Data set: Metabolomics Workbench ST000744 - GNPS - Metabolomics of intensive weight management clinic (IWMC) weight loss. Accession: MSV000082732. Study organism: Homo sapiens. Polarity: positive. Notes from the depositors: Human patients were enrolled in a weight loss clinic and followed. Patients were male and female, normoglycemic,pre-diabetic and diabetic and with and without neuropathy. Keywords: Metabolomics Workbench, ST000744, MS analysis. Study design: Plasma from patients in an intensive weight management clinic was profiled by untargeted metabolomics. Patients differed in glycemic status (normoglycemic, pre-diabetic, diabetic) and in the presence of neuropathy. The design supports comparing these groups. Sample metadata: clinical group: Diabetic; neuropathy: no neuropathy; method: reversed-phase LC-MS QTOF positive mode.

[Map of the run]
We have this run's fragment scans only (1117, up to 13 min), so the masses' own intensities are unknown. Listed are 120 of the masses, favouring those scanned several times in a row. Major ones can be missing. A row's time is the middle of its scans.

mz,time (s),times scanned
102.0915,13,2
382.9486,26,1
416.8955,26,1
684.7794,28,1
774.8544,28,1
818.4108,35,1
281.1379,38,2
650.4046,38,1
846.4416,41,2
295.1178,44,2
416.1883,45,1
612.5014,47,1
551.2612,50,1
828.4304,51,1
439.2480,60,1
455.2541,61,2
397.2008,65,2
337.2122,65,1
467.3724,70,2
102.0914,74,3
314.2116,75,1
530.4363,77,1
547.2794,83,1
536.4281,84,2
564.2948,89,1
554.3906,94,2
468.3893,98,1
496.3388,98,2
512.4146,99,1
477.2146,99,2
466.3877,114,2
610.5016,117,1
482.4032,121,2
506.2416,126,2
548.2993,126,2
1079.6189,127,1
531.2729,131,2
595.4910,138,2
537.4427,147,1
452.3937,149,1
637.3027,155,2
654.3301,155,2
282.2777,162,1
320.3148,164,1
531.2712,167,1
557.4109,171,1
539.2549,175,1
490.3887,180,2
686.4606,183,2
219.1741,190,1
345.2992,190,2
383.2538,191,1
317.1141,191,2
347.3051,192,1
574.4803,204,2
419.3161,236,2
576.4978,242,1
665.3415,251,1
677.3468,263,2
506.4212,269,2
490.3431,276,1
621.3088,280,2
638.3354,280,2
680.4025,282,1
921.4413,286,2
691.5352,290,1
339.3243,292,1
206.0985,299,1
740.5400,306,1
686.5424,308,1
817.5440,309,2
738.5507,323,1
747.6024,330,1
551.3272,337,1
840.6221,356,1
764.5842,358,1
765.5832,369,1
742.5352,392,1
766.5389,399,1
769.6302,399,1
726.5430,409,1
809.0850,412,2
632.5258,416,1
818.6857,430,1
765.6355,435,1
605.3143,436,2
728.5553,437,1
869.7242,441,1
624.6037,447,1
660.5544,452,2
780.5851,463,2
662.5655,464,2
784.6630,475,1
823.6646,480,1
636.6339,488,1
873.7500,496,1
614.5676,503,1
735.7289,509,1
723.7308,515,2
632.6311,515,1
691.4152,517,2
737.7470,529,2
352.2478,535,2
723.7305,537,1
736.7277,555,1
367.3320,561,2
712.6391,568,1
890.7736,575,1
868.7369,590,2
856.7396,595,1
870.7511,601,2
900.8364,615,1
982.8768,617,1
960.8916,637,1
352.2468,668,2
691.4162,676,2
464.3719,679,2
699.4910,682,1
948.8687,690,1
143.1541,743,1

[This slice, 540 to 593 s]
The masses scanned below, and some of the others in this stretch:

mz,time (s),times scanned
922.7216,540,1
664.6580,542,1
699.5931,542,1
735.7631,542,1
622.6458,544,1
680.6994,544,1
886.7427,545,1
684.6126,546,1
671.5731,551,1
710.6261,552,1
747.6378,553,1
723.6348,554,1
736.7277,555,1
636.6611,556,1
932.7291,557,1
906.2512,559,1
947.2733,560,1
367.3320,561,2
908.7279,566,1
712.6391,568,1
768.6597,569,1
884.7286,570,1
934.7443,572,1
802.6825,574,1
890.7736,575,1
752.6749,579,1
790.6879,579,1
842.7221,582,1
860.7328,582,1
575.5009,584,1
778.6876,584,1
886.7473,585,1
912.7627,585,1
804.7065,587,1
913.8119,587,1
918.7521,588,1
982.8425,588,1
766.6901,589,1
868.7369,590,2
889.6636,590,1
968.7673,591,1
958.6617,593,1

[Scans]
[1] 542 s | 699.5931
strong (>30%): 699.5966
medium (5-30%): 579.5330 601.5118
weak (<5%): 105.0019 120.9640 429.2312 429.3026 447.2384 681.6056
Reads as inorganic or metal-containing ion.

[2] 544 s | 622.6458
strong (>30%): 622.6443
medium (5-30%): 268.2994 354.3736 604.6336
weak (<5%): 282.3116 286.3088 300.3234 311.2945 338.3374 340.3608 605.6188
Likely formula C41H83NO2 ([M+H]+, ion C41H84NO2+).

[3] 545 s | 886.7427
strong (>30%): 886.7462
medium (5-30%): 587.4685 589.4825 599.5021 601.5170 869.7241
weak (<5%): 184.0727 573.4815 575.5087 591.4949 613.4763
Ion formula probably C55H100NO7+.
Peak assignments:
- 886.7462 = C55H100NO7+ precursor
- 869.7241 = C55H97O7+
- 601.5170 = C39H69O4+
- 599.5021 = C39H67O4+
- 591.4949 = C37H67O5+
- 589.4825 = C37H65O5+
- 587.4685 = C37H63O5+

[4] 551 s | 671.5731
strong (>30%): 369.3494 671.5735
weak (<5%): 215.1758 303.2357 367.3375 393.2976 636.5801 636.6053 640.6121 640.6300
Likely the lipid CE 20:5 (C47H74O2, [M+H]+). A better scan would help confirm this.
Peak assignments:
- 671.5735 = C47H75O2+ precursor
- 369.3494 = C27H45+

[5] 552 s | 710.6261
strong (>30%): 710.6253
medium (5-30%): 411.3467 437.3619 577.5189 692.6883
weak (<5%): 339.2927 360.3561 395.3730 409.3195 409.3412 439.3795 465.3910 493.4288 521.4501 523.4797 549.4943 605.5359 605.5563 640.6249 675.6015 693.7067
triacylglycerol; TG 40:1; C43H80O6; [M+NH4]+.
Peak assignments:
- 710.6253 = C43H84NO6+ precursor
- 640.6249 = C40H82NO4+
- 605.5563 = C42H71NO+•
- 577.5189 = C37H69O4+
- 465.3910 = C29H53O4+
- 439.3795 = C27H51O4+
- 437.3619 = C27H49O4+
- 411.3467 = C25H47O4+

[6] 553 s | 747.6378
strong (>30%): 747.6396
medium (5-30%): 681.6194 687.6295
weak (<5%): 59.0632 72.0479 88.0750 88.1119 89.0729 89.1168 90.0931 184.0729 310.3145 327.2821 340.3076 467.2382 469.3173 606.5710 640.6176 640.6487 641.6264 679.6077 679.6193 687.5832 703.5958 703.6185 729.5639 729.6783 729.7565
Ion formula probably C49H83N2O3+. This ion alone may not settle the call.
Peak assignments:
- 747.6396 = C49H83N2O3+ precursor
- 687.6295 = C48H81NO+•
- 687.5832 = C46H75N2O2+
- 681.6194 = C46H81O3+
- 640.6176 = C44H80O2+•
- 88.1119 = C5H14N+
- 88.0750 = C4H10NO+

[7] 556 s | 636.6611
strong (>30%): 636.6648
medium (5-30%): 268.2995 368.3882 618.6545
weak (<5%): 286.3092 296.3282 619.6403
Tentatively N-[(2S,3R)-3-hydroxyoctadecan-2-yl]tetracosanamide, CCCCCCCCCCCCCCCCCCCCCCCC(=O)NC(C)C(O)CCCCCCCCCCCCCCC or a related isomer (C42H85NO2, [M+H]+).
Peak assignments:
- 636.6648 = C42H86NO2+ precursor
- 618.6545 = C42H84NO+
- 368.3882 = C24H50NO+
- 286.3092 = C18H40NO+
- 268.2995 = C18H38N+

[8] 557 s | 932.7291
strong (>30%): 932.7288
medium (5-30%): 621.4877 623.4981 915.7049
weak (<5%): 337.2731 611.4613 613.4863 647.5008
Ion formula probably C59H98NO7+.
Peak assignments:
- 932.7288 = C59H98NO7+ precursor
- 915.7049 = C59H95O7+
- 647.5008 = C43H67O4+
- 623.4981 = C41H67O4+
- 621.4877 = C41H65O4+
- 337.2731 = C21H37O3+

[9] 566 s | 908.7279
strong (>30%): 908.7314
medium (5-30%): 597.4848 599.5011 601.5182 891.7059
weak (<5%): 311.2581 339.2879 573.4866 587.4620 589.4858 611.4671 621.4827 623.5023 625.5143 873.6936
Likely formula C57H94O7 ([M+NH4]+, ion C57H98NO7+). Class: Glycerolipids.
Peak assignments:
- 908.7314 = C57H98NO7+ precursor
- 891.7059 = C57H95O7+
- 873.6936 = C57H93O6+
- 625.5143 = C41H69O4+
- 623.5023 = C41H67O4+
- 621.4827 = C41H65O4+
- 611.4671 = C39H63O5+
- 601.5182 = C39H69O4+
- 599.5011 = C39H67O4+
- 597.4848 = C39H65O4+
- 587.4620 = C37H63O5+
- 573.4866 = C37H65O4+
- 311.2581 = C19H35O3+

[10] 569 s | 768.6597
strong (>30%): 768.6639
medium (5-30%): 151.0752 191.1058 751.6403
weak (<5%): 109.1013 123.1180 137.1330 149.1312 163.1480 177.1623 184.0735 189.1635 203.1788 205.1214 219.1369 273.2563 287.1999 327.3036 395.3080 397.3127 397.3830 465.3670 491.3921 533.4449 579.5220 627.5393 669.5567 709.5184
Likely formula C53H82O2 ([M+NH4]+, ion C53H86NO2+).
Peak assignments:
- 768.6639 = C53H86NO2+ precursor
- 751.6403 = C53H83O2+
- 669.5567 = C47H73O2+
- 627.5393 = C44H69NO+•
- 397.3830 = C29H49+
- 397.3127 = C27H41O2+
- 327.3036 = C24H39+
- 287.1999 = C19H27O2+
- 273.2563 = C20H33+
- 219.1369 = C14H19O2+
- 205.1214 = C13H17O2+
- 203.1788 = C15H23+
- 191.1058 = C12H15O2+
- 189.1635 = C14H21+
- 177.1623 = C13H21+
- 163.1480 = C12H19+
- 151.0752 = C9H11O2+
- 149.1312 = C11H17+
- 137.1330 = C10H17+
- 109.1013 = C8H13+

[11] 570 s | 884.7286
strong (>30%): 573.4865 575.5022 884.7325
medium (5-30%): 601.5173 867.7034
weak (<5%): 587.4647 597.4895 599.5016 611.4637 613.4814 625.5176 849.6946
Ion formula probably C55H98NO7+.
Peak assignments:
- 884.7325 = C55H98NO7+ precursor
- 867.7034 = C55H95O7+
- 849.6946 = C55H93O6+
- 601.5173 = C39H69O4+
- 599.5016 = C39H67O4+
- 587.4647 = C37H63O5+
- 575.5022 = C37H67O4+
- 573.4865 = C37H65O4+

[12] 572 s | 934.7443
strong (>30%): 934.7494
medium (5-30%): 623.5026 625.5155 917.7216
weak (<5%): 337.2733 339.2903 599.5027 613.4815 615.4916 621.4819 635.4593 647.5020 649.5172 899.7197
Likely formula C59H96O7 ([M+NH4]+, ion C59H100NO7+). Class: Glycerolipids.
Peak assignments:
- 934.7494 = C59H100NO7+ precursor
- 917.7216 = C59H97O7+
- 649.5172 = C43H69O4+
- 647.5020 = C43H67O4+
- 625.5155 = C41H69O4+
- 623.5026 = C41H67O4+
- 613.4815 = C39H65O5+
- 339.2903 = C21H39O3+
- 337.2733 = C21H37O3+

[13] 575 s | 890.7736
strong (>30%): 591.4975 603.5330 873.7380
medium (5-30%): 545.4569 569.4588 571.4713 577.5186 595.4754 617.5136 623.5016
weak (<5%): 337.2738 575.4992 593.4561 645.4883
Likely formula C55H100O7 ([M+NH4]+, ion C55H104NO7+). Class: Glycerolipids.
Peak assignments:
- 617.5136 = C39H69O5+
- 603.5330 = C39H71O4+
- 591.4975 = C37H67O5+
- 577.5186 = C37H69O4+
- 545.4569 = C35H61O4+

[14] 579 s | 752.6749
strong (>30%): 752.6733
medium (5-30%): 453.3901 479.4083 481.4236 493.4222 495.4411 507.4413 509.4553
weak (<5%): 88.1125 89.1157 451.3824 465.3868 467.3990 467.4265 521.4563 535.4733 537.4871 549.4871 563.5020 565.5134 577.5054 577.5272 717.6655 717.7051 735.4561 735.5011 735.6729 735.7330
Composition C46H90NO6+; not identified further. Class: Glycerolipids.
Peak assignments:
- 752.6733 = C46H90NO6+ precursor
- 717.6655 = C46H87NO4+•
- 577.5054 = C36H67NO4+•
- 563.5020 = C36H67O4+
- 549.4871 = C35H65O4+
- 537.4871 = C34H65O4+
- 535.4733 = C34H63O4+
- 521.4563 = C33H61O4+
- 509.4553 = C32H61O4+
- 507.4413 = C32H59O4+
- 495.4411 = C31H59O4+
- 493.4222 = C31H57O4+
- 481.4236 = C30H57O4+
- 479.4083 = C30H55O4+
- 453.3901 = C28H53O4+

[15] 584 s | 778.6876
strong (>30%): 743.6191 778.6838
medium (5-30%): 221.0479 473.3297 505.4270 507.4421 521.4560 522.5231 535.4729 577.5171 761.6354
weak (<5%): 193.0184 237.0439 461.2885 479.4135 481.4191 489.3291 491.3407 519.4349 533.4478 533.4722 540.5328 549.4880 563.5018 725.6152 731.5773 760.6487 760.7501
triacylglycerol; TG 45:2; C48H88O6; [M+NH4]+.
Peak assignments:
- 778.6838 = C48H92NO6+ precursor
- 577.5171 = C37H69O4+
- 563.5018 = C36H67O4+
- 549.4880 = C35H65O4+
- 540.5328 = C34H70NO3+
- 535.4729 = C34H63O4+
- 522.5231 = C34H68NO2+
- 521.4560 = C33H61O4+
- 507.4421 = C32H59O4+
- 505.4270 = C32H57O4+

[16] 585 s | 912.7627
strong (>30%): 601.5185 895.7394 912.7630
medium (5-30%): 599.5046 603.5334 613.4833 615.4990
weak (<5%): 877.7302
Ion formula probably C57H102NO7+.
Peak assignments:
- 912.7630 = C57H102NO7+ precursor
- 895.7394 = C57H99O7+
- 615.4990 = C39H67O5+
- 613.4833 = C39H65O5+
- 603.5334 = C39H71O4+
- 601.5185 = C39H69O4+
- 599.5046 = C39H67O4+

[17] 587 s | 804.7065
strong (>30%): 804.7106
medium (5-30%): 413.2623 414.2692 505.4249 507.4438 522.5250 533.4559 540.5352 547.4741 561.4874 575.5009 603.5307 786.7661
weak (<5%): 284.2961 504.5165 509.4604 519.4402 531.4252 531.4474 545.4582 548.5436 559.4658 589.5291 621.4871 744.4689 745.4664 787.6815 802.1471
Composition C50H94NO6+; not identified further. Class: Glycerolipids.
Peak assignments:
- 804.7106 = C50H94NO6+ precursor
- 787.6815 = C50H91O6+
- 603.5307 = C39H71O4+
- 575.5009 = C37H67O4+
- 561.4874 = C36H65O4+
- 548.5436 = C36H70NO2+
- 547.4741 = C35H63O4+
- 545.4582 = C35H61O4+
- 540.5352 = C34H70NO3+
- 533.4559 = C34H61O4+
- 522.5250 = C34H68NO2+
- 519.4402 = C33H59O4+
- 507.4438 = C32H59O4+
- 505.4249 = C32H57O4+
- 504.5165 = C34H66NO+
- 284.2961 = C18H38NO+

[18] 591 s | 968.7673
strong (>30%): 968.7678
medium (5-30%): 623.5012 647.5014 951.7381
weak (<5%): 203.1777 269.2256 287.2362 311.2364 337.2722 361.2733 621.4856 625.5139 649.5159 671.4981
Level 3: TG 60:12 | C63H98O6 | [M+NH4]+.
Peak assignments:
- 968.7678 = C63H102NO6+ precursor
- 951.7381 = C63H99O6+
- 671.4981 = C45H67O4+
- 649.5159 = C43H69O4+
- 647.5014 = C43H67O4+
- 625.5139 = C41H69O4+
- 623.5012 = C41H67O4+
- 621.4856 = C41H65O4+
- 361.2733 = C23H37O3+
- 337.2722 = C21H37O3+
- 287.2362 = C20H31O+
- 269.2256 = C20H29+

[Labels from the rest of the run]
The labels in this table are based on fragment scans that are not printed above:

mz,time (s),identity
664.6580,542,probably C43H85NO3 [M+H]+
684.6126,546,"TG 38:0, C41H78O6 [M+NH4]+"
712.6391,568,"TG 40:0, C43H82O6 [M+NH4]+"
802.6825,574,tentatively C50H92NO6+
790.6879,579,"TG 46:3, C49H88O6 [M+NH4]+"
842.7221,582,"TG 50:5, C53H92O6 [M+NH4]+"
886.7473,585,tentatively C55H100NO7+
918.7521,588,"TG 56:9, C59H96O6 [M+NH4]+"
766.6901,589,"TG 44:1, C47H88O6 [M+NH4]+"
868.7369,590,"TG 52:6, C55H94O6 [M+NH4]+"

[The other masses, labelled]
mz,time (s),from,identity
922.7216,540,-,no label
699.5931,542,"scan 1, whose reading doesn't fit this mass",no label
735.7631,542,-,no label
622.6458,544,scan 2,probably C41H83NO2 [M+H]+
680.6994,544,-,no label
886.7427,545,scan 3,tentatively C55H100NO7+
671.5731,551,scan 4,"likely CE 20:5, C47H74O2 [M+H]+"
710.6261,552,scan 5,"TG 40:1, C43H80O6 [M+NH4]+"
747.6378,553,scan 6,tentatively C49H83N2O3+
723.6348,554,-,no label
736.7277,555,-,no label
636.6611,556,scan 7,"tentatively N-[(2S,3R)-3-hydroxyoctadecan-2-yl]tetracosanamide or an isomer, C42H85NO2 [M+H]+"
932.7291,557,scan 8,tentatively C59H98NO7+
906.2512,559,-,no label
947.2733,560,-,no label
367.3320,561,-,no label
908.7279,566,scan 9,probably C57H94O7 [M+NH4]+
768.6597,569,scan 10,probably C53H82O2 [M+NH4]+
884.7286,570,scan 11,tentatively C55H98NO7+
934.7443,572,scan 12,probably C59H96O7 [M+NH4]+
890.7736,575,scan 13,probably C55H100O7 [M+NH4]+
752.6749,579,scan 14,C46H90NO6+
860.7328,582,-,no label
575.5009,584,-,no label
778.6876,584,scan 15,"TG 45:2, C48H88O6 [M+NH4]+"
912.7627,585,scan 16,tentatively C57H102NO7+
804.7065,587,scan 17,C50H94NO6+
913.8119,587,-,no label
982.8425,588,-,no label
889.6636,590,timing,probably [M+K]+ of the molecule that gives 868.7369 (TG 52:6)
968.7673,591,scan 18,"TG 60:12, C63H98O6 [M+NH4]+"
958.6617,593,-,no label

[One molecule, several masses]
- At 590 s, 2 masses probably come from one molecule, TG 52:6 (C55H94O6): 868.7369 [M+NH4]+ and 889.6636 [M+K]+.